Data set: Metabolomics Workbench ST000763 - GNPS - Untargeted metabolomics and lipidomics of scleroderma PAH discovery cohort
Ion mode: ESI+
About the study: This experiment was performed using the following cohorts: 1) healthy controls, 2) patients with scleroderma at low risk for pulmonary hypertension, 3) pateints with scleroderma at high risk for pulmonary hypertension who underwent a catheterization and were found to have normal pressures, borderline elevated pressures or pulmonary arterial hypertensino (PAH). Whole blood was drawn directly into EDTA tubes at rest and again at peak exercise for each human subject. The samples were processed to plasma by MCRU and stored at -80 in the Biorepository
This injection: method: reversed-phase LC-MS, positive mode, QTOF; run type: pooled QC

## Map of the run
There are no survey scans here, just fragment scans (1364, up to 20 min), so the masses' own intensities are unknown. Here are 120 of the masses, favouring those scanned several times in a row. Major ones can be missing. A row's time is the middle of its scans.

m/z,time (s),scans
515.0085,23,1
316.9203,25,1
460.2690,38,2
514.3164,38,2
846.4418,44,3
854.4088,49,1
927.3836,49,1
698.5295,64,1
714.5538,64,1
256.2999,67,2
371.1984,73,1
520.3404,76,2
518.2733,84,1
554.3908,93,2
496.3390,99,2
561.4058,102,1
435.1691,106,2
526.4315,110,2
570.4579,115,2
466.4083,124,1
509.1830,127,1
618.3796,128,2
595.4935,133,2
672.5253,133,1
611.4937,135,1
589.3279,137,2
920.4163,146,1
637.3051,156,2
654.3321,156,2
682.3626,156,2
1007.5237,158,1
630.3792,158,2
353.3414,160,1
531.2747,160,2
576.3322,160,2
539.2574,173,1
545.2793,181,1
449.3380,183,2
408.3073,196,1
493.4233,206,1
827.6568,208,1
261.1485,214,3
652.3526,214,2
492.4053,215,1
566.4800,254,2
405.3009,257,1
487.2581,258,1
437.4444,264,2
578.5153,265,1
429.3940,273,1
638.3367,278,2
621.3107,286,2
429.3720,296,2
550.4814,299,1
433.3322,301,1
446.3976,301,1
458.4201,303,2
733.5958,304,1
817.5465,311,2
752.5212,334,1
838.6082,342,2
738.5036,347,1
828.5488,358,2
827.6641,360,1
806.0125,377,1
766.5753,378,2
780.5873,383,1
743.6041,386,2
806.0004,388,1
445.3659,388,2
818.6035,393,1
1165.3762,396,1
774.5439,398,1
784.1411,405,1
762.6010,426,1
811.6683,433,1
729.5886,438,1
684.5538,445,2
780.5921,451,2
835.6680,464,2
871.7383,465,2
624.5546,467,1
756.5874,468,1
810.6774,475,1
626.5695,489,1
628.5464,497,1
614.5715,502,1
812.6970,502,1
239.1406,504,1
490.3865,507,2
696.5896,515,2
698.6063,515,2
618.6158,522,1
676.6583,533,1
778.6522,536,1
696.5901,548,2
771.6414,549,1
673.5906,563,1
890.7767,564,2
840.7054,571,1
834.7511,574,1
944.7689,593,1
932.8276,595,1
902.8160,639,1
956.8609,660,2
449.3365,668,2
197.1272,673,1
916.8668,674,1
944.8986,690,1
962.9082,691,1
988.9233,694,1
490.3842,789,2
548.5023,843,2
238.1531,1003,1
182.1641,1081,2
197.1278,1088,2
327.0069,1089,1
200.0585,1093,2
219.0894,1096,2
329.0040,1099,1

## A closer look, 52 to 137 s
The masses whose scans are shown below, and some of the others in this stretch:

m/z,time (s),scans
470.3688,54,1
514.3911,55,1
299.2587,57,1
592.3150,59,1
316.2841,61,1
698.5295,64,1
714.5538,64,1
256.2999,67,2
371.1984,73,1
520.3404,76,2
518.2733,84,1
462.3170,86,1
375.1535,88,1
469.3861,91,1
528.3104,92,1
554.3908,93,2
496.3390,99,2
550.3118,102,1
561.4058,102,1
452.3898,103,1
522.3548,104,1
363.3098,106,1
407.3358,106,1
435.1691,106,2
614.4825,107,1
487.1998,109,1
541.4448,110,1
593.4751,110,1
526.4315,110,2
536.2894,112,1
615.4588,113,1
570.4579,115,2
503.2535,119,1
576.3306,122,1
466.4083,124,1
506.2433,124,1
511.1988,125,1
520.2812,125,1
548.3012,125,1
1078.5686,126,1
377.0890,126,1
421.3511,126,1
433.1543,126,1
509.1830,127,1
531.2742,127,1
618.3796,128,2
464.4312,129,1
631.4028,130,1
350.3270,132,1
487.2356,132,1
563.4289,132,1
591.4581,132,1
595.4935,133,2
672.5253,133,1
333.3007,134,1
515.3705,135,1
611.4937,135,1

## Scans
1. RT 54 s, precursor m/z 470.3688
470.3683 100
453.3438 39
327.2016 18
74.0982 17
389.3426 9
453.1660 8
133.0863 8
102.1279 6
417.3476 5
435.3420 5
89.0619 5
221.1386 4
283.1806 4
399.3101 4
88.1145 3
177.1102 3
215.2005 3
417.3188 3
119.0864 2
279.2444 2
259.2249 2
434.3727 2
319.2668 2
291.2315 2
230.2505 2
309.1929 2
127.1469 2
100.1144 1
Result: Ion C23H52NO8+, likely [M+NH4]+ of C23H48O8; structure open. Estimated probability 0.94. Likely class: Organooxygen compounds.
Peaks:
  470.3683 C23H52NO8+ precursor
  453.3438 C23H49O8+ (NH3 lost)
  399.3101 C23H43O5+
  327.2016 C14H31O8+
  221.1386 C10H21O5+
  215.2005 C13H27O2+
  133.0863 C6H13O3+
  119.0864 C9H11+
Structure candidates for C23H48O8 [M+NH4]+, most likely first:
  CCCCCCCCCOCCOCCOCCOCCOCCOCCOCCO, p=0.45
  not listed, p=0.55

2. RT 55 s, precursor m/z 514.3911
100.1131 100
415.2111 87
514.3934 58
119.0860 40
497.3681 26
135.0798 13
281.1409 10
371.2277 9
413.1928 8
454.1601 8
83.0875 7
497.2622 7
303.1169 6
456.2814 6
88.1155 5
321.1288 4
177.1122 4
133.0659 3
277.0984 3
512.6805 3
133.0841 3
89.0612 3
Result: Fragments with one fitting formula: 119.0860 C9H11+, 100.1131 C6H14N+. Formula: undetermined. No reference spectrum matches.

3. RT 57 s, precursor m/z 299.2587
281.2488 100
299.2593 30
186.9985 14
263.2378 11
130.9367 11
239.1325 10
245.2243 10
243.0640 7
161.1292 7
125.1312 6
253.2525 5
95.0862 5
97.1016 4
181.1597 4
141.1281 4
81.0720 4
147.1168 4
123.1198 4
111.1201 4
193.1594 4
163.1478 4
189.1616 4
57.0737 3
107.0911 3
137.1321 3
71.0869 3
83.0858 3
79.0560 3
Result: Ion C18H35O3+, likely [M+H]+ of C18H34O3; structure open. Estimated probability 0.95. Likely class: Fatty Acyls.
Peaks:
  299.2593 C18H35O3+ precursor
  281.2488 C18H33O2+ (H2O lost)
  263.2378 C18H31O+ (2 H2O lost)
  253.2525 C17H33O+ (CH2O2 lost)
  181.1597 C12H21O+
  147.1168 C11H15+
  141.1281 C9H17O+
  97.1016 C7H13+
  95.0862 C7H11+
Structure candidates for C18H34O3 [M+H]+, most likely first:
  10-Oxooctadecanoic acid, CCCCCCCCC(=O)CCCCCCCCC(=O)O, p=0.16
  FA 18:1+1O, CCCCCCCCC1OC1CCCCCCCC(=O)O, p=0.07
  9-Oxooctadecanoic acid, CCCCCCCCCC(=O)CCCCCCCC(=O)O, p=0.04
  8-oxo-octadecanoic acid, CCCCCCCCCCC(=O)CCCCCCC(=O)O, p=0.04
  not listed, p=0.69

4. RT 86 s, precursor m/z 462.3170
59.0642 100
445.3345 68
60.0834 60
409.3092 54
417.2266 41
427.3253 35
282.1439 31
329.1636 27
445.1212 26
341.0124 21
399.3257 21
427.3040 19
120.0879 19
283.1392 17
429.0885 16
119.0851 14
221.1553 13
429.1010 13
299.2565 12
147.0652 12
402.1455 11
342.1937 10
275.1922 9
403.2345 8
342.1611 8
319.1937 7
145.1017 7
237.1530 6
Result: Fragments with one fitting formula: 145.1017 C11H13+, 119.0851 C9H11+. Formula: undetermined. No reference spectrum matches.

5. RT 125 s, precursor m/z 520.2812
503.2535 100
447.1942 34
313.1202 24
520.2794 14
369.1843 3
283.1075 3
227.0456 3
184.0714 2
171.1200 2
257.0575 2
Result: Tentative formulas, best first: C30H38N3O5+ 0.37. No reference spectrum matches.

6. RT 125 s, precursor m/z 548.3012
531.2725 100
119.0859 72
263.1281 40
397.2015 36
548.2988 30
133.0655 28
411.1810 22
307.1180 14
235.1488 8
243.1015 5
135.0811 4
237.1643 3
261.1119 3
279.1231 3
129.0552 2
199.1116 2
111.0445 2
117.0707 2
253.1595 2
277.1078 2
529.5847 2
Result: Ion C33H42NO6+, likely [M+NH4]+ of C33H38O6; structure open. Estimated probability 0.89.
Peaks:
  548.2988 C33H42NO6+ precursor
  531.2725 C33H39O6+ (NH3 lost)
  411.1810 C24H27O6+
  397.2015 C24H29O5+
  307.1180 C16H19O6+
  263.1281 C15H19O4+
  243.1015 C15H15O3+
  235.1488 C18H19+
  135.0811 C9H11O+
  133.0655 C9H9O+
  119.0859 C9H11+

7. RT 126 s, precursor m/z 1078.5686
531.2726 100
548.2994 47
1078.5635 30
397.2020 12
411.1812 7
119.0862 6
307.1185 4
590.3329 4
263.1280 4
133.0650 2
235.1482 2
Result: Elutes with scan 6, and together they fit one molecule, C33H38O6, as [M+NH4]+ there and [2M+NH4]+ here. The ion is then C66H80NO12+.

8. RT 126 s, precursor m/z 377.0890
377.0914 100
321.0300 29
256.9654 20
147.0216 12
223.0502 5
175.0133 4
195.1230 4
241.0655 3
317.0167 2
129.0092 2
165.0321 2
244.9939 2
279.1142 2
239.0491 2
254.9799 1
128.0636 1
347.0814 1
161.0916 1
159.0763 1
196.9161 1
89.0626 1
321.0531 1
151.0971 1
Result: Probably not a sample metabolite as such: iron adduct ion, FeC17H23NO5+. Estimated probability 0.82.

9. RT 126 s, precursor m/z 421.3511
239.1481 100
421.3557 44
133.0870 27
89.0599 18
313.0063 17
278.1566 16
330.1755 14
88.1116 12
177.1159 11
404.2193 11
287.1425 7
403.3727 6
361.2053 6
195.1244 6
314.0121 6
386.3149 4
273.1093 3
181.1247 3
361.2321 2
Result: Tentative composition C23H49O6+. Estimated probability 0.60.
Peaks:
  421.3557 C23H49O6+ precursor
  239.1481 C10H23O6+
Structure candidates for C23H48O6 [M+H]+, most likely first:
  2-[2-[2-[2-(2-tridecoxyethoxy)ethoxy]ethoxy]ethoxy]ethanol, CCCCCCCCCCCCCOCCOCCOCCOCCOCCO, p=0.10
  CCCCCCCCCC(CCC)OCCOCCOCCOCCOCCO, p=0.03
  not listed, p=0.87

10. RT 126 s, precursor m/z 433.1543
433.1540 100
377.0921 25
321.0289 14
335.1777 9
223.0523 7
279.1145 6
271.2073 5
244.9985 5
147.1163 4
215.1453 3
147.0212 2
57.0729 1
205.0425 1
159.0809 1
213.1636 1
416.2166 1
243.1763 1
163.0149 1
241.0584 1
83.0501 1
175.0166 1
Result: Tentative composition C24H27NaO4P+. This ion alone may not settle the call. Estimated probability 0.62.
Peaks:
  433.1540 C24H27NaO4P+ precursor
  377.0921 C20H19NaO4P+ (C4H8 lost)
  321.0289 C16H11NaO4P+
  244.9985 C10H7NaO4P+
  213.1636 C16H21+
  159.0809 C11H11O+
  147.1163 C11H15+

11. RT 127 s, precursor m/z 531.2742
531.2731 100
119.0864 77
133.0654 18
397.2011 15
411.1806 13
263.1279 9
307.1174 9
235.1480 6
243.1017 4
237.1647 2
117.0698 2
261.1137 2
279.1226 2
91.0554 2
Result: Elutes with scan 6, and the two masses fit one molecule, C33H38O6, as [M+NH4]+ there and [M+H]+ here. So this ion is probably C33H39O6+.
Peaks:
  531.2731 C33H39O6+ precursor
  411.1806 C24H27O6+
  397.2011 C24H29O5+
  307.1174 C16H19O6+
  263.1279 C15H19O4+
  243.1017 C15H15O3+
  235.1480 C18H19+
  133.0654 C9H9O+
  119.0864 C9H11+

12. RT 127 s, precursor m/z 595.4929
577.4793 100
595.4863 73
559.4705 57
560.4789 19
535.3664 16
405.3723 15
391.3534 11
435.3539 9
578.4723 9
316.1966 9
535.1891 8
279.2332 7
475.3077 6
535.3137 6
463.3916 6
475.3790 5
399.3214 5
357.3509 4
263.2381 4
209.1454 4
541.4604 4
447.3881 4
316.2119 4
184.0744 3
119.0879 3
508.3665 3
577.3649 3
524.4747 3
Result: Tentative composition C36H67O6+. This scan alone may not settle the call.

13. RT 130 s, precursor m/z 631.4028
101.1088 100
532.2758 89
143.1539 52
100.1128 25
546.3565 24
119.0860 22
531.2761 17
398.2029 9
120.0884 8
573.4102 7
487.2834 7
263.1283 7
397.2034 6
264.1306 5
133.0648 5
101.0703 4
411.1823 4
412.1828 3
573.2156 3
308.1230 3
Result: Fragments with one fitting formula: 143.1539 C8H19N2+, 119.0860 C9H11+, 100.1128 C6H14N+. Formula: undetermined. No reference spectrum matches.

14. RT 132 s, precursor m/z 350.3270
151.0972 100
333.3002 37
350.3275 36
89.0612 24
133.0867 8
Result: Tentatively 2-[2-(2-tridecoxyethoxy)ethoxy]ethanol, CCCCCCCCCCCCCOCCOCCOCCO or a related isomer (C19H40O4, [M+NH4]+). Estimated probability 0.51. Likely class: Organooxygen compounds.
Peaks:
  350.3275 C19H44NO4+ precursor
  333.3002 C19H41O4+ (NH3 lost)
  151.0972 C6H15O4+

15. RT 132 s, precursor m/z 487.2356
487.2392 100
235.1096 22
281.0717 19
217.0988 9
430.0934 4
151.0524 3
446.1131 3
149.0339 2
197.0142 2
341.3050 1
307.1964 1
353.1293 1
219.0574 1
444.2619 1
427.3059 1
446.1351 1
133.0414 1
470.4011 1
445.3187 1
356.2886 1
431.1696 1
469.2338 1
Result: Tentative formulas, best first: C24H41O6P2+ 0.11. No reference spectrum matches.

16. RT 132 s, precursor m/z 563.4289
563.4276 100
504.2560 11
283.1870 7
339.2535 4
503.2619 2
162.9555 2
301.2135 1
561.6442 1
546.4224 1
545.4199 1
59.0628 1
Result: Tentative composition C32H60NaO6+. This ion alone may not settle the call.

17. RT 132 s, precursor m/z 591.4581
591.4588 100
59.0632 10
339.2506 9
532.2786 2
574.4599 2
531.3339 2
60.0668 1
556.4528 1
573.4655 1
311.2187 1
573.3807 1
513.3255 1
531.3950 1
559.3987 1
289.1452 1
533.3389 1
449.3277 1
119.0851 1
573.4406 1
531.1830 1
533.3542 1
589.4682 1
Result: Tentative composition C34H64NaO6+. This ion alone may not settle the call.

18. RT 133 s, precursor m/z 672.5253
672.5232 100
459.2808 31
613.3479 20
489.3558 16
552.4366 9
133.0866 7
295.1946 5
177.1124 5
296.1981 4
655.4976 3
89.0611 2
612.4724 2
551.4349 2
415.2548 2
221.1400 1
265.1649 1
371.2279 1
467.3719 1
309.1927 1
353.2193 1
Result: Ion C34H74NO11+, likely [M+NH4]+ of C34H70O11; structure open. Estimated probability 0.86. Likely class: Organooxygen compounds.
Peaks:
  672.5232 C34H74NO11+ precursor
  655.4976 C34H71O11+ (NH3 lost)
  612.4724 C31H66NO10+ (C3H8O lost)
  552.4366 C33H60O6+•
  459.2808 C20H43O11+
  415.2548 C18H39O10+
  296.1981 C17H28O4+•
  295.1946 C20H25NO+•
  221.1400 C10H21O5+
  177.1124 C8H17O4+
  133.0866 C6H13O3+
Structure candidates for C34H70O11 [M+NH4]+, most likely first:
  CCCCCCCCCCCCCCOCCOCCOCCOCCOCCOCCOCCOCCOCCOCCO, p=0.35
  CCCCCCCCCCCCC(C)OCCOCCOCCOCCOCCOCCOCCOCCOCCOCCO (in silico), p=0.05
  not listed, p=0.60

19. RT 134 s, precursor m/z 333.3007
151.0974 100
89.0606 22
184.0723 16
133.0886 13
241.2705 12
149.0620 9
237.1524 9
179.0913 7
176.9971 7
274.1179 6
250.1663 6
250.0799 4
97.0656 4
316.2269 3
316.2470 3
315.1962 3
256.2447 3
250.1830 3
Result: Elutes with scan 14, and together they fit one molecule, C19H40O4, as [M+NH4]+ there and [M+H]+ here. The ion is then C19H41O4+.
Peaks:
  151.0974 C6H15O4+
Structure candidates for C19H40O4 [M+H]+, most likely first:
  2-[2-(2-tridecoxyethoxy)ethoxy]ethanol, CCCCCCCCCCCCCOCCOCCOCCO, p=0.43
  2-[2-[2-(11-methyldodecoxy)ethoxy]ethoxy]ethanol, CC(C)CCCCCCCCCCOCCOCCOCCO, p=0.03
  2-[2-(2-tridecan-2-yloxyethoxy)ethoxy]ethanol, CCCCCCCCCCCC(C)OCCOCCOCCO, p=0.03
  not listed, p=0.51

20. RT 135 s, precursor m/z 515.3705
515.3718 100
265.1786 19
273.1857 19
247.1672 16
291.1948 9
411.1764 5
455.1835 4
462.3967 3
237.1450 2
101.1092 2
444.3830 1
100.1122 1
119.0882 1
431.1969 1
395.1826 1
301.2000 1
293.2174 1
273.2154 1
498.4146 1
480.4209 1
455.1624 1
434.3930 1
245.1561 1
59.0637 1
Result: Tentative composition C30H52NaO5+. This scan alone may not settle the call. Estimated probability 0.69.
Peaks:
  515.3718 C30H52NaO5+ precursor
  273.1857 C18H25O2+
  247.1672 C14H24NaO2+
  237.1450 C12H22NaO3+

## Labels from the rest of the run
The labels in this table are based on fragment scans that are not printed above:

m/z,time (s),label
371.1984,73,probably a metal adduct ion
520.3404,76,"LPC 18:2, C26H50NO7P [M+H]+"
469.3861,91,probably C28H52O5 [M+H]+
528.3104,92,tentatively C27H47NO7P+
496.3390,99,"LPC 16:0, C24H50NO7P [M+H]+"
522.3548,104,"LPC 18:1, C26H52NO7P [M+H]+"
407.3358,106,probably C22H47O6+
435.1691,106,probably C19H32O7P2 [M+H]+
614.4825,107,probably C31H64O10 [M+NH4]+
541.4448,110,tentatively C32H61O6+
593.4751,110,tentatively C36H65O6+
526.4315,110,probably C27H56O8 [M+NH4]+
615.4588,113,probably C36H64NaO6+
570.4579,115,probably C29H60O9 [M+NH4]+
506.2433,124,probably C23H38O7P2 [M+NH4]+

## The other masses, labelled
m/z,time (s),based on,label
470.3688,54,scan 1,probably C23H48O8 [M+NH4]+
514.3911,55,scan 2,no label
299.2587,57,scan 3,probably C18H34O3 [M+H]+
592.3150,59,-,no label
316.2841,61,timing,probably [M+NH4]+ of the molecule that gives 299.2587 (C18H34O3)
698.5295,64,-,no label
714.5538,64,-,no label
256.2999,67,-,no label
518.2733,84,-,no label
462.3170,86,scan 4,no label
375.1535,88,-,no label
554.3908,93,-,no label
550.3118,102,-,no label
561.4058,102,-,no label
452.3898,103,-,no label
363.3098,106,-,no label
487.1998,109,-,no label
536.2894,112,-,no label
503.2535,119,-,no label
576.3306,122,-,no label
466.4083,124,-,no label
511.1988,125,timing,probably [M+Na]+ of the molecule that gives 506.2433 (C23H38O7P2)
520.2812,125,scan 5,no label
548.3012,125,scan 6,probably C33H38O6 [M+NH4]+
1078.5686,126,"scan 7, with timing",probably [2M+NH4]+ of the molecule that gives 548.3012 (C33H38O6)
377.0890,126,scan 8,probably an iron adduct ion
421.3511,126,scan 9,tentatively C23H49O6+
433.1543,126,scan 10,tentatively C24H27NaO4P+
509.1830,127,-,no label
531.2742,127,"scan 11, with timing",probably [M+H]+ of the molecule that gives 548.3012 (C33H38O6)
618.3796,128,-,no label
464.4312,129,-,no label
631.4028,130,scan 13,no label
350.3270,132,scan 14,"tentatively 2-[2-(2-tridecoxyethoxy)ethoxy]ethanol or an isomer, C19H40O4 [M+NH4]+, usually a lab contaminant"
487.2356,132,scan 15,no label
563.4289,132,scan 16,tentatively C32H60NaO6+
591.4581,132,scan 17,tentatively C34H64NaO6+
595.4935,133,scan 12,tentatively C36H67O6+
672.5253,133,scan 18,"probably C34H70O11 [M+NH4]+, in a PEG-type series, so probably a contaminant"
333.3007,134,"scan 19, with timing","probably [M+H]+ of the molecule that gives 350.3270 (tentatively 2-[2-(2-tridecoxyethoxy)ethoxy]ethanol or an isomer), usually a lab contaminant"
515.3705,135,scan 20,tentatively C30H52NaO5+
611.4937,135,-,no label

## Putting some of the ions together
- At 57 s, 2 masses probably come from one molecule, C18H34O3: 299.2587 [M+H]+ and 316.2841 [M+NH4]+.
- At 124 s, 2 masses probably come from one molecule, C23H38O7P2: 506.2433 [M+NH4]+ and 511.1988 [M+Na]+.
- At 125 s, 3 masses probably come from one molecule, C33H38O6: 548.3012 [M+NH4]+, 531.2742 [M+H]+ and 1078.5686 [2M+NH4]+.
- At 132 s, 2 masses probably come from one molecule, tentatively 2-[2-(2-tridecoxyethoxy)ethoxy]ethanol or an isomer (C19H40O4), usually a lab contaminant: 350.3270 [M+NH4]+ and 333.3007 [M+H]+.